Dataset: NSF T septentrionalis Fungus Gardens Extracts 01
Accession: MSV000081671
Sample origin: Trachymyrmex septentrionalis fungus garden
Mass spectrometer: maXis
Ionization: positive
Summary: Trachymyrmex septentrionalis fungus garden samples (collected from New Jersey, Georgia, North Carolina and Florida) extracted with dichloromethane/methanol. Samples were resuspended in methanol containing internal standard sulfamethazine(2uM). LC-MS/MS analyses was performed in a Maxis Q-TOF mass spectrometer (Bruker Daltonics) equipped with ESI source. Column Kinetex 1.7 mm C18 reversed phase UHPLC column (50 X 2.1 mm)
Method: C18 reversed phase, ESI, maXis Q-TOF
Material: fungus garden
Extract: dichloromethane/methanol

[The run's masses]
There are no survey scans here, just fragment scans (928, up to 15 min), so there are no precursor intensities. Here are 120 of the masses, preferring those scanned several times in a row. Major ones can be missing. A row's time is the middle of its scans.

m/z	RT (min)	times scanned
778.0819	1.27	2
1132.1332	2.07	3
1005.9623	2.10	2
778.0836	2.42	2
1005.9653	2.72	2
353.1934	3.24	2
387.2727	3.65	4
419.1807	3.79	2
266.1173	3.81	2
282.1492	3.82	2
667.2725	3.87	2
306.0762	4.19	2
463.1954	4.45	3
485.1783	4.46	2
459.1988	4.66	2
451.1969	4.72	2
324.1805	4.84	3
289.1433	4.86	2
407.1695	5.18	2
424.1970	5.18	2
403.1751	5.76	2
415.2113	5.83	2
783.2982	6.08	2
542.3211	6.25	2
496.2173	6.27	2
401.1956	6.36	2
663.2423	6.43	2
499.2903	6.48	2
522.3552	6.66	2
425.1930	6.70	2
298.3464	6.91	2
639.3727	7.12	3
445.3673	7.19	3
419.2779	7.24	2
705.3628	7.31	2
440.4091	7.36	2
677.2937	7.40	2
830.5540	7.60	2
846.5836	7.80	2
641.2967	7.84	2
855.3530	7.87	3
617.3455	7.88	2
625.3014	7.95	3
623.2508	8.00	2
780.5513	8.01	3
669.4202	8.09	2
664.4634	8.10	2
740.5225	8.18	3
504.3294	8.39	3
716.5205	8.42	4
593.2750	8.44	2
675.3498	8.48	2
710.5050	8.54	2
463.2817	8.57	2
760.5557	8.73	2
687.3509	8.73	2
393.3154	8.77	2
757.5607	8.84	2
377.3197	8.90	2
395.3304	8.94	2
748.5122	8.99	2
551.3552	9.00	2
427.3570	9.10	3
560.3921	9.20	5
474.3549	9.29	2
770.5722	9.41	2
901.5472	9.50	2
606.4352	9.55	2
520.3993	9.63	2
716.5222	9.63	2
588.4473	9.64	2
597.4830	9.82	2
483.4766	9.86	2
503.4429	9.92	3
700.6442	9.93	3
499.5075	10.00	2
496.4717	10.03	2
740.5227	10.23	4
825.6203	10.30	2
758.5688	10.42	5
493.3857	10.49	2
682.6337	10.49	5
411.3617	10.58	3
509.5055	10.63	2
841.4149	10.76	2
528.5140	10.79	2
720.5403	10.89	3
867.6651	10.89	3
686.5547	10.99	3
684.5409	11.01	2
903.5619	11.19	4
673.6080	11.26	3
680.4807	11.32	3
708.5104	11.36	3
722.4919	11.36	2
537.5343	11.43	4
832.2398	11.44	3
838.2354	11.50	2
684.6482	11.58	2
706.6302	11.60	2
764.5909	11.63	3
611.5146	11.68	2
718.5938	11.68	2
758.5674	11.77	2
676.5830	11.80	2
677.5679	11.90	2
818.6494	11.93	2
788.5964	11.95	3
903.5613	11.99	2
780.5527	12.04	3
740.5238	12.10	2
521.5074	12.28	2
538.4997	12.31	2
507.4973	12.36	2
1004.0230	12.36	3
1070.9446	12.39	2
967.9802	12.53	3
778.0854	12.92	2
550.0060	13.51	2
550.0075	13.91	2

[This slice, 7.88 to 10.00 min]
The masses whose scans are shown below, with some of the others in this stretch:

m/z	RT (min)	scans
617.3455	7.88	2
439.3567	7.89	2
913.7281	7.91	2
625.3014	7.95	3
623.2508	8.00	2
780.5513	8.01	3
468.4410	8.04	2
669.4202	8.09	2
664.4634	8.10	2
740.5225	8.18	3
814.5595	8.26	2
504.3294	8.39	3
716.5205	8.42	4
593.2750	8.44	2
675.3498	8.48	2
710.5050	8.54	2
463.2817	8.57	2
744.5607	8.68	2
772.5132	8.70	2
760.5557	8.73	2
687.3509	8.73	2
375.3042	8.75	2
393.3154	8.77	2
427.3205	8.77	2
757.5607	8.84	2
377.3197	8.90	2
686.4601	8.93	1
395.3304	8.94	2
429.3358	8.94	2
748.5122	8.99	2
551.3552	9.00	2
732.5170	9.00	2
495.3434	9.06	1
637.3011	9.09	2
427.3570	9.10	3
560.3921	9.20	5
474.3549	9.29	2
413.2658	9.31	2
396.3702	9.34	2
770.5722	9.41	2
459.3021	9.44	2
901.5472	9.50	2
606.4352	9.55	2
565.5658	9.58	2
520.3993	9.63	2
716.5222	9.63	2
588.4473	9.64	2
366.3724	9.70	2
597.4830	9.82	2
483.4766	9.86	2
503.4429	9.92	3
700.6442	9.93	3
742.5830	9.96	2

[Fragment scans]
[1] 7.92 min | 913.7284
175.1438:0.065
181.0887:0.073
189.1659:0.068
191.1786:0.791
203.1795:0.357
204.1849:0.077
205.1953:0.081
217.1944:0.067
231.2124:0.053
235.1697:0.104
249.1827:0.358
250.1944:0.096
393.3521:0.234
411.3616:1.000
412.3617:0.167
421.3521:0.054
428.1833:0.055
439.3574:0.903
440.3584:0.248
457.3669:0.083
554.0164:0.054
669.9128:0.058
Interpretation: Ion formula C60H97O6+; adduct and structure open.
Annotated peaks:
  m/z 457.3669 C30H49O3+
  m/z 439.3574 C30H47O2+
  m/z 421.3521 C23H49O6+
  m/z 411.3616 C29H47O+
  m/z 393.3521 C29H45+
  m/z 235.1697 C15H23O2+
  m/z 217.1944 C16H25+
  m/z 205.1953 C15H25+
  m/z 203.1795 C15H23+
  m/z 191.1786 C14H23+

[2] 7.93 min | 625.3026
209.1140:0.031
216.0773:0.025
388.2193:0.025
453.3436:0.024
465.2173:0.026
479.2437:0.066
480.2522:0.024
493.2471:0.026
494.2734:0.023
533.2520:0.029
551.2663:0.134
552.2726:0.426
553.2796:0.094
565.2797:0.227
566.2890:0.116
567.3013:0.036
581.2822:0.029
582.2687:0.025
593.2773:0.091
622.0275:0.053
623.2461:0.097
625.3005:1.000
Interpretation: Ion C36H41N4O6+, likely [M+H]+ of C36H40N4O6; structure open. A better scan would help confirm this.
Ranked candidates for C36H40N4O6 [M+H]+:
  COC(=O)CCC1=C(C)c2cc3[nH]c(cc3C)cc3[nH]c(cc4nc(cc1n2)C(CCC(=O)OC)=C4C)c(CCC(=O)OC)c3C, p=0.05
  COC(=O)CCc1c2[nH]c(c1C)C=c1[nH]c(c(C)c1C(C)=O)=Cc1[nH]c(c(C)c1C(C)=O)C=c1[nH]c(c(CCC(=O)OC)c1C)=C2, p=0.04
  CCC1=C(C)C2=CC3=C(C=CO)C(C)(O)C(=CC4=NC(=CC5=NC(=CC1=N2)C(C)=C5CCC(=O)OC)C(CCC(=O)OC)=C4C)N3, p=0.04
  not listed, p=0.87
Annotated peaks:
  m/z 625.3005 precursor
  m/z 593.2773 C35H37N4O5+
  m/z 565.2797 C34H37N4O4+
  m/z 553.2796 C33H37N4O4+
  m/z 552.2726 C35H38NO5+
  m/z 551.2663 C33H35N4O4+
  m/z 493.2471 C32H33N2O3+
  m/z 480.2522 C32H34NO3+
  m/z 479.2437 C30H31N4O2+
  m/z 465.2173 C30H29N2O3+
  m/z 216.0773 C11H10N3O2+
  m/z 209.1140 C7H17N2O5+

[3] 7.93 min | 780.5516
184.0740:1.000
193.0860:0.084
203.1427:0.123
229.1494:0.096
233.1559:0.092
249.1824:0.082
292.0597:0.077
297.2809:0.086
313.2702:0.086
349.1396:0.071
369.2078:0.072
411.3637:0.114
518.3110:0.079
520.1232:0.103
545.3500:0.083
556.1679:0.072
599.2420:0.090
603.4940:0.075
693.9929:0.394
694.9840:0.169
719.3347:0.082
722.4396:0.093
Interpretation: Probably PC 36:5, C44H78NO8P, as [M+H]+.
Annotated peaks:
  m/z 411.3637 C29H47O+
  m/z 349.1396 C15H26O7P+
  m/z 203.1427 C14H19O+
  m/z 193.0860 C11H13O3+
  m/z 184.0740 C5H15NO4P+

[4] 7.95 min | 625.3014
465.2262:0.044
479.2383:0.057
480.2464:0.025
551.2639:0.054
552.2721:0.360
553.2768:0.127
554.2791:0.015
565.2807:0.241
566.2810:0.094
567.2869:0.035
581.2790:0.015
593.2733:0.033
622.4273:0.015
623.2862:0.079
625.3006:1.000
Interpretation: Ion C36H41N4O6+, likely [M+H]+ of C36H40N4O6; structure open.
Ranked candidates for C36H40N4O6 [M+H]+:
  COC(=O)CCC1=C(C)c2cc3[nH]c(cc3C)cc3[nH]c(cc4nc(cc1n2)C(CCC(=O)OC)=C4C)c(CCC(=O)OC)c3C, p=0.08
  COC(=O)CCc1c2[nH]c(c1C)C=c1[nH]c(c(C)c1C(C)=O)=Cc1[nH]c(c(C)c1C(C)=O)C=c1[nH]c(c(CCC(=O)OC)c1C)=C2, p=0.06
  CCC1=C(C)C2=CC3=C(C=CO)C(C)(O)C(=CC4=NC(=CC5=NC(=CC1=N2)C(C)=C5CCC(=O)OC)C(CCC(=O)OC)=C4C)N3, p=0.06
  not listed, p=0.80
Annotated peaks:
  m/z 625.3006 precursor
  m/z 593.2733 C35H37N4O5+
  m/z 565.2807 C34H37N4O4+
  m/z 552.2721 C35H38NO5+
  m/z 551.2639 C33H35N4O4+

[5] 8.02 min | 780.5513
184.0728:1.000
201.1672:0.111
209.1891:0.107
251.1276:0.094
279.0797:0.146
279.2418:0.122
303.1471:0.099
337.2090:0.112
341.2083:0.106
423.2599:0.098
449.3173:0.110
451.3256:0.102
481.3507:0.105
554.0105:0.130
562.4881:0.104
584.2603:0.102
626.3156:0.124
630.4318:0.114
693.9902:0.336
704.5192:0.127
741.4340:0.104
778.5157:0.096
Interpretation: [M+H]+ of PC 36:5, C44H78NO8P (rule-based lipid annotation).
Annotated peaks:
  m/z 704.5192 C38H75NO8P+
  m/z 449.3173 C27H46O3P+
  m/z 341.2083 C15H34O6P+
  m/z 279.0797 C21H11O+
  m/z 251.1276 C14H19O4+
  m/z 209.1891 C14H25O+
  m/z 184.0728 C5H15NO4P+

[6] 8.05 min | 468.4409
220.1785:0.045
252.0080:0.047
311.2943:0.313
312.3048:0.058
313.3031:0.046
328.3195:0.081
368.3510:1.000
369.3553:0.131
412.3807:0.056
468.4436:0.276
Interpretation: Tentatively CCCCCCCCCCCCCCCCCC(=O)OCCN1C(C)(C)CC(O)CC1(C)C or a related isomer (C29H57NO3, [M+H]+). Likely class: Fatty Acyls. A better scan would help confirm this.
Annotated peaks:
  m/z 468.4436 precursor
  m/z 368.3510 C23H46NO2+
  m/z 328.3195 C20H42NO2+
  m/z 311.2943 C20H39O2+

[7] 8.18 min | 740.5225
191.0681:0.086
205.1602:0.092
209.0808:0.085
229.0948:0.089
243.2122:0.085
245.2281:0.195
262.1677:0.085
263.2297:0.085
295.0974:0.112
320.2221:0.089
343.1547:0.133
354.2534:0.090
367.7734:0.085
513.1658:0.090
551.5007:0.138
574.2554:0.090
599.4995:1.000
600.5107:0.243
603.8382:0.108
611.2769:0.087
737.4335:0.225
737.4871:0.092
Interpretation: [M+H]+ of PE 36:4, C41H74NO8P (rule-based lipid annotation). Sum composition; the individual chains are not resolved.
Annotated peaks:
  m/z 600.5107 C35H71NO4P+
  m/z 551.5007 C35H67O4+
  m/z 343.1547 C20H23O5+
  m/z 320.2221 C19H30NO3+
  m/z 295.0974 C18H15O4+
  m/z 209.0808 C11H13O4+

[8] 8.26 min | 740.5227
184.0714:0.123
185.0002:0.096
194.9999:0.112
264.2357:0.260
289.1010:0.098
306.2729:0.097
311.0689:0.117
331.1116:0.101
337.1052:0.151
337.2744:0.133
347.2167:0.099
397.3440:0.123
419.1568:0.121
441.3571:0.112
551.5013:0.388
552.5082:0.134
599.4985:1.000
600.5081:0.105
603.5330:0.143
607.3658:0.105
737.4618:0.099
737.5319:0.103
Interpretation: Ion formula C41H75NO8P+; adduct and structure open.

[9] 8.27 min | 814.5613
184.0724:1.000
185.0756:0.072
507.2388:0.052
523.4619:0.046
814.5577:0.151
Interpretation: Ion formula probably C44H81NO10P+. A better scan would help confirm this.
Annotated peaks:
  m/z 814.5577 precursor
  m/z 184.0724 C5H15NO4P+

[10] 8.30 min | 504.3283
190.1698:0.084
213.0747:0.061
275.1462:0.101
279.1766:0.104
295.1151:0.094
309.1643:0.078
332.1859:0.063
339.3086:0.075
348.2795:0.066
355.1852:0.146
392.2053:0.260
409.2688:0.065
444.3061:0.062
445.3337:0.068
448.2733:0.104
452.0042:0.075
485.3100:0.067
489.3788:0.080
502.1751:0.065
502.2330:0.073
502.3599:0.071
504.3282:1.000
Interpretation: Ion formula C27H47NNaO6+; adduct and structure open. A better scan would help confirm this.

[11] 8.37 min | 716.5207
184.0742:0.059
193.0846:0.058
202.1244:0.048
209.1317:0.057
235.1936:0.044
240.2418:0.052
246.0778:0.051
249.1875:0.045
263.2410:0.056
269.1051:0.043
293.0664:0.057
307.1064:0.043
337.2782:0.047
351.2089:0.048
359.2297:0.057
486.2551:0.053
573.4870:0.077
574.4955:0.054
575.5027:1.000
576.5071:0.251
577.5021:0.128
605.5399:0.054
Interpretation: Ion formula C39H75NO8P+; adduct and structure open. Likely class: Glycerophospholipids.
Annotated peaks:
  m/z 575.5027 C37H67O4+
  m/z 574.4955 C33H69NO4P+
  m/z 573.4870 C37H65O4+
  m/z 209.1317 C16H17+

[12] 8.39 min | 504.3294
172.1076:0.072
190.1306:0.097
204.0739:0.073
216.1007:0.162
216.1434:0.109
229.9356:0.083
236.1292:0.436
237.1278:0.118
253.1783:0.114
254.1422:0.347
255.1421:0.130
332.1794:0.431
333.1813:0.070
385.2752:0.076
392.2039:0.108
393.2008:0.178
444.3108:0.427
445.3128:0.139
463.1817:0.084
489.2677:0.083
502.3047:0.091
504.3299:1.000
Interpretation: Ion formula C27H47NNaO6+; adduct and structure open. A better scan would help confirm this.

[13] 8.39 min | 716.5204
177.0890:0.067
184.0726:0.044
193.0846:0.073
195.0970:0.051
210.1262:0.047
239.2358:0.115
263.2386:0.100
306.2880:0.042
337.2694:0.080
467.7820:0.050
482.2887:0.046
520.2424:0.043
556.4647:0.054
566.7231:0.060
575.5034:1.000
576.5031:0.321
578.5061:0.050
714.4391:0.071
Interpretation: phosphatidylethanolamine; PE 34:2; C39H74NO8P; [M+H]+. Only the total of carbons and double bonds is known.
Annotated peaks:
  m/z 575.5034 C37H67O4+
  m/z 482.2887 C22H45NO8P+
  m/z 239.2358 C16H31O+
  m/z 210.1262 C8H21NO3P+

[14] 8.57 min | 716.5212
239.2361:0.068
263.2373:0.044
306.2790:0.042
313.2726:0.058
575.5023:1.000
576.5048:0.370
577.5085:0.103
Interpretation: PE 34:2, C39H74NO8P, [M+H]+; phosphatidylethanolamine by its class-specific fragments.
Annotated peaks:
  m/z 575.5023 C37H67O4+
  m/z 313.2726 C19H37O3+
  m/z 306.2790 C20H36NO+
  m/z 263.2373 C18H31O+
  m/z 239.2361 C16H31O+

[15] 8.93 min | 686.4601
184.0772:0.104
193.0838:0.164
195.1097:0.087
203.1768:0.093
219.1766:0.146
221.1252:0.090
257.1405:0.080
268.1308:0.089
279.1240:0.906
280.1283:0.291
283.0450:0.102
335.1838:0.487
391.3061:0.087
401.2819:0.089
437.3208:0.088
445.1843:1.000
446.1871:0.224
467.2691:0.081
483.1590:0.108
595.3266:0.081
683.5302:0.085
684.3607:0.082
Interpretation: Ion formula probably C40H64NO8+. Likely class: Benzene and substituted derivatives. A better scan would help confirm this.
Annotated peaks:
  m/z 445.1843 C24H29O8+
  m/z 391.3061 C21H43O6+
  m/z 335.1838 C19H27O5+
  m/z 283.0450 C12H11O8+
  m/z 279.1240 C18H17NO2+•

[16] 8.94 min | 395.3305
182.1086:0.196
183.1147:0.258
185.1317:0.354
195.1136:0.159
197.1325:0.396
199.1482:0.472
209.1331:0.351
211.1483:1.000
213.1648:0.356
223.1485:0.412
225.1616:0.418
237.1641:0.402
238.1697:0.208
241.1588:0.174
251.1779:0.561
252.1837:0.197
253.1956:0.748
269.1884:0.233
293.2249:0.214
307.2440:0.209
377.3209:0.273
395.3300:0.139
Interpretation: Ion formula C28H43O+; adduct and structure open.
Ranked candidates for C28H42O [M+H]+:
  CC(C)C(C)C=CC(C)C1CC=C2C3=C(CCC21C)C1(C)CCC(O)CC1=CC3, p=0.11
  not listed, p=0.89
Annotated peaks:
  m/z 395.3300 precursor
  m/z 377.3209 C28H41+
  m/z 293.2249 C22H29+
  m/z 269.1884 C19H25O+
  m/z 253.1956 C19H25+
  m/z 241.1588 C17H21O+
  m/z 237.1641 C18H21+
  m/z 223.1485 C17H19+
  m/z 211.1483 C16H19+
  m/z 209.1331 C16H17+
  m/z 199.1482 C15H19+
  m/z 197.1325 C15H17+
  m/z 185.1317 C14H17+
  m/z 182.1086 C14H14+•

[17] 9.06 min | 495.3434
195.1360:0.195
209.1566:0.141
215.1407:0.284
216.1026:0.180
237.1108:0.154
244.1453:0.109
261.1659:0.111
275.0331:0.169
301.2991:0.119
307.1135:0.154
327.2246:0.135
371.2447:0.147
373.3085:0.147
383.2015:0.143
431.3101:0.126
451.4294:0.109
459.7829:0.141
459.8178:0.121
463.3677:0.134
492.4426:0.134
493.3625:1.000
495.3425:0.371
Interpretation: Ion formula probably C30H48NaO4+.

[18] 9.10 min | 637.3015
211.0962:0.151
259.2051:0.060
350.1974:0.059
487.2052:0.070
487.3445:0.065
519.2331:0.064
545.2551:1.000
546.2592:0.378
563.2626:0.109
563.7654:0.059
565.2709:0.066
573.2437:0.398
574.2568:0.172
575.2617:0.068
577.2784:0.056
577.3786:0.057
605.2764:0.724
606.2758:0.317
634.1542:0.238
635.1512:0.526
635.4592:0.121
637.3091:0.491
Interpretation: Ion C37H41N4O6+, likely [M+H]+ of C37H40N4O6; structure open.
Ranked candidates for C37H40N4O6 [M+H]+:
  C=Cc1c(C)c2cc3[nH]c(cc4nc(c(CC(=O)OC)c5nc(cc1[nH]2)C(C)=C5C(=O)OC)C(CCC(=O)OC)C4C)c(C)c3C=C, p=0.33
  C=Cc1cc2cc3[nH]c(cc4nc(cc5nc(cc1[nH]2)C(C)=C5CCC(=O)OC)C(CCC(=O)OC)=C4C)c(C)c3CCC(=O)OC, p=0.03
  not listed, p=0.64
Annotated peaks:
  m/z 637.3091 precursor
  m/z 605.2764 C36H37N4O5+
  m/z 577.2784 C35H37N4O4+
  m/z 565.2709 C35H37N2O5+
  m/z 563.2626 C34H35N4O4+
  m/z 545.2551 C34H33N4O3+
  m/z 350.1974 C19H28NO5+
  m/z 259.2051 C18H27O+
  m/z 211.0962 C11H15O4+

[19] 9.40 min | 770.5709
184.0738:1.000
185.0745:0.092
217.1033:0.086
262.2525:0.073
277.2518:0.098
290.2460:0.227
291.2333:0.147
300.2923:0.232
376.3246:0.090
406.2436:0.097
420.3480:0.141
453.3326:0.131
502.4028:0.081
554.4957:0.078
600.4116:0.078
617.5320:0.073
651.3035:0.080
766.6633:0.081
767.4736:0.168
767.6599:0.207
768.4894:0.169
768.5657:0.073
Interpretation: Ion formula probably C43H81NO8P+.
Annotated peaks:
  m/z 502.4028 C28H57NO4P+
  m/z 453.3326 C23H50O6P+
  m/z 420.3480 C26H46NO3+
  m/z 277.2518 C19H33O+
  m/z 262.2525 C18H32N+
  m/z 184.0738 C5H15NO4P+

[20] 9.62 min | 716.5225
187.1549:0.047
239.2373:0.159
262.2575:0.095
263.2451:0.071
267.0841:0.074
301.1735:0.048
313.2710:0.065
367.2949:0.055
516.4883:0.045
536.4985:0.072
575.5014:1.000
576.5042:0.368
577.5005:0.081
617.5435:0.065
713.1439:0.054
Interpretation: Fragments are those of a phosphatidylethanolamine. Mass fits PE 34:2, C39H74NO8P, as [M+H]+.
Annotated peaks:
  m/z 575.5014 C37H67O4+
  m/z 239.2373 C16H31O+

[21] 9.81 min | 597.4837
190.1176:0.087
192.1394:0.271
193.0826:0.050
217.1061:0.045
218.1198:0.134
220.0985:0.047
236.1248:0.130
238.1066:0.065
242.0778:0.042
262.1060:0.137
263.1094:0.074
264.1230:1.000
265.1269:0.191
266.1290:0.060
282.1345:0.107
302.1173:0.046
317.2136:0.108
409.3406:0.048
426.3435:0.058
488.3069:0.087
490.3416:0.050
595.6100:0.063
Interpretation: Ion formula probably C34H65N2O6+. This ion alone may not settle the call.
Annotated peaks:
  m/z 409.3406 C24H45N2O3+
  m/z 317.2136 C23H27N+•
  m/z 282.1345 C14H20NO5+
  m/z 264.1230 C14H18NO4+
  m/z 262.1060 C14H16NO4+
  m/z 238.1066 C12H16NO4+
  m/z 217.1061 C10H17O5+
  m/z 193.0826 C6H13N2O5+

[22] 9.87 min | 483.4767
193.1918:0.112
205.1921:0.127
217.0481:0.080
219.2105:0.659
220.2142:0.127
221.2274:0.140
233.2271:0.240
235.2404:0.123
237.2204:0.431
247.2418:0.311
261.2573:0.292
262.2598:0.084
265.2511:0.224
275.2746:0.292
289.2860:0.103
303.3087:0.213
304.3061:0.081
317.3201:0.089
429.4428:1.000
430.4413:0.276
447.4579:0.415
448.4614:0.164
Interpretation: Ion formula probably C31H63O3+. A better scan would help confirm this.

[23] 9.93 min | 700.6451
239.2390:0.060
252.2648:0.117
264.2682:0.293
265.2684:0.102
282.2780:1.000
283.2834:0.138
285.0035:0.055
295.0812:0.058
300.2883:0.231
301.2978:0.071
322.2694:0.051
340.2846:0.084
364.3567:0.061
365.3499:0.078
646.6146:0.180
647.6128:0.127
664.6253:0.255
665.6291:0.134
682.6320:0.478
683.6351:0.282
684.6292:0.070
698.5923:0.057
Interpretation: Ion C42H86NO6+, likely [M+H]+ of C42H85NO6; structure open.
Annotated peaks:
  m/z 682.6320 C42H84NO5+
  m/z 664.6253 C42H82NO4+
  m/z 646.6146 C42H80NO3+
  m/z 364.3567 C24H46NO+
  m/z 340.2846 C20H38NO3+
  m/z 300.2883 C18H38NO2+
  m/z 282.2780 C18H36NO+
  m/z 264.2682 C18H34N+

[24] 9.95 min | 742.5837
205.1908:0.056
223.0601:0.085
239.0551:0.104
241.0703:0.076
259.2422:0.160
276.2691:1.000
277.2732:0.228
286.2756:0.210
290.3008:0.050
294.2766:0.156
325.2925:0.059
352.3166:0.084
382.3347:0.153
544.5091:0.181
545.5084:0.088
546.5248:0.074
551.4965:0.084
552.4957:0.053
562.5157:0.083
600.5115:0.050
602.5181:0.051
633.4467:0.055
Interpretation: Probably HexCer 36:2;O3, C42H79NO9, as [M+H]+. A better scan would help confirm this.
Annotated peaks:
  m/z 552.4957 C34H66NO4+
  m/z 546.5248 C36H68NO2+
  m/z 545.5084 C40H65+
  m/z 544.5091 C36H66NO2+
  m/z 276.2691 C19H34N+
  m/z 259.2422 C19H31+
  m/z 241.0703 C11H13O6+
  m/z 239.0551 C11H11O6+
  m/z 223.0601 C11H11O5+

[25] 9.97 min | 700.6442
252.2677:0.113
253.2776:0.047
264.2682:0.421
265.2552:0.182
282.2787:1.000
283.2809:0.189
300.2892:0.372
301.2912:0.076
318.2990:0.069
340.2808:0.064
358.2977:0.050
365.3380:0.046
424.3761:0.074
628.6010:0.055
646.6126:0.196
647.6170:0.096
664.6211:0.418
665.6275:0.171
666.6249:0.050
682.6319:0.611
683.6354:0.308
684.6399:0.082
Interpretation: Ion C42H86NO6+, likely [M+H]+ of C42H85NO6; structure open. Likely class: Sphingolipids.
Annotated peaks:
  m/z 682.6319 C42H84NO5+
  m/z 664.6211 C42H82NO4+
  m/z 646.6126 C42H80NO3+
  m/z 628.6010 C42H78NO2+
  m/z 318.2990 C18H40NO3+
  m/z 300.2892 C18H38NO2+
  m/z 282.2787 C18H36NO+
  m/z 264.2682 C18H34N+
  m/z 252.2677 C17H34N+

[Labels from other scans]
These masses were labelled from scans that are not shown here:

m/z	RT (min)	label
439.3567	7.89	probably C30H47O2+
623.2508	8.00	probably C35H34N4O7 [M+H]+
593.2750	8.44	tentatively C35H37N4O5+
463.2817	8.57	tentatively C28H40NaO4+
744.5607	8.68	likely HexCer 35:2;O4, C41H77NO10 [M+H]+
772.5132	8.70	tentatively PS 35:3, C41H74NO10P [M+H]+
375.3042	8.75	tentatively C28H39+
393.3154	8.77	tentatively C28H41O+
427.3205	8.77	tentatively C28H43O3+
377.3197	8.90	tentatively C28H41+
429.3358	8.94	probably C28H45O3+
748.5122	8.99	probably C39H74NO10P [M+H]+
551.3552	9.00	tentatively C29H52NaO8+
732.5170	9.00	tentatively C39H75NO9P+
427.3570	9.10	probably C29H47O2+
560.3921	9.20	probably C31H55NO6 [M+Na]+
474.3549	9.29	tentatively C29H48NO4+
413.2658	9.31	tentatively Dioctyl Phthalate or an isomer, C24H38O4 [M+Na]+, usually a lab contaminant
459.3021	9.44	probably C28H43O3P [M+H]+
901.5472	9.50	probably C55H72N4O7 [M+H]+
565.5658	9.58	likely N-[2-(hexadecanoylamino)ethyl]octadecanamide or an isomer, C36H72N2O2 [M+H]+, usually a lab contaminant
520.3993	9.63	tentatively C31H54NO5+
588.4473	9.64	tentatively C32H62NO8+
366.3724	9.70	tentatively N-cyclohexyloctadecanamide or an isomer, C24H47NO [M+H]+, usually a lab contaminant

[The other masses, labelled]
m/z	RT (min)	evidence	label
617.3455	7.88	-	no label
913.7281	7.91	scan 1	C60H97O6+
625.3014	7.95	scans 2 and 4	probably C36H40N4O6 [M+H]+
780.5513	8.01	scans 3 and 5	likely PC 36:5, C44H78NO8P [M+H]+
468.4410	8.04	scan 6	tentatively CCCCCCCCCCCCCCCCCC(=O)OCCN1C(C)(C)CC(O)CC1(C)C or an isomer, C29H57NO3 [M+H]+, usually a lab contaminant
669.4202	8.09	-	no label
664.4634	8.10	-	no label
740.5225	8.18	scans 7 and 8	PE 36:4, C41H74NO8P [M+H]+
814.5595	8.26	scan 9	tentatively C44H81NO10P+
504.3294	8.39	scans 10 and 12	probably C27H47NNaO6+
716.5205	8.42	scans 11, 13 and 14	PE 34:2, C39H74NO8P [M+H]+
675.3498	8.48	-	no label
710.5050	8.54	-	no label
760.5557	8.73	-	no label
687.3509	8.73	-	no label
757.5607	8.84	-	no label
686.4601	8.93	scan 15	tentatively C40H64NO8+
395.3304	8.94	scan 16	C28H43O+
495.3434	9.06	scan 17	tentatively C30H48NaO4+
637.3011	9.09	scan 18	probably C37H40N4O6 [M+H]+
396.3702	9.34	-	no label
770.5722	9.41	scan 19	tentatively C43H81NO8P+
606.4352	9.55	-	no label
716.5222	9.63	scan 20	PE 34:2, C39H74NO8P [M+H]+
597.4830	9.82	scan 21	tentatively C34H65N2O6+
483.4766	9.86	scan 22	tentatively C31H63O3+
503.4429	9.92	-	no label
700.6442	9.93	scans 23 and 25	probably C42H85NO6 [M+H]+
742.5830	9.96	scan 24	likely HexCer 36:2;O3, C42H79NO9 [M+H]+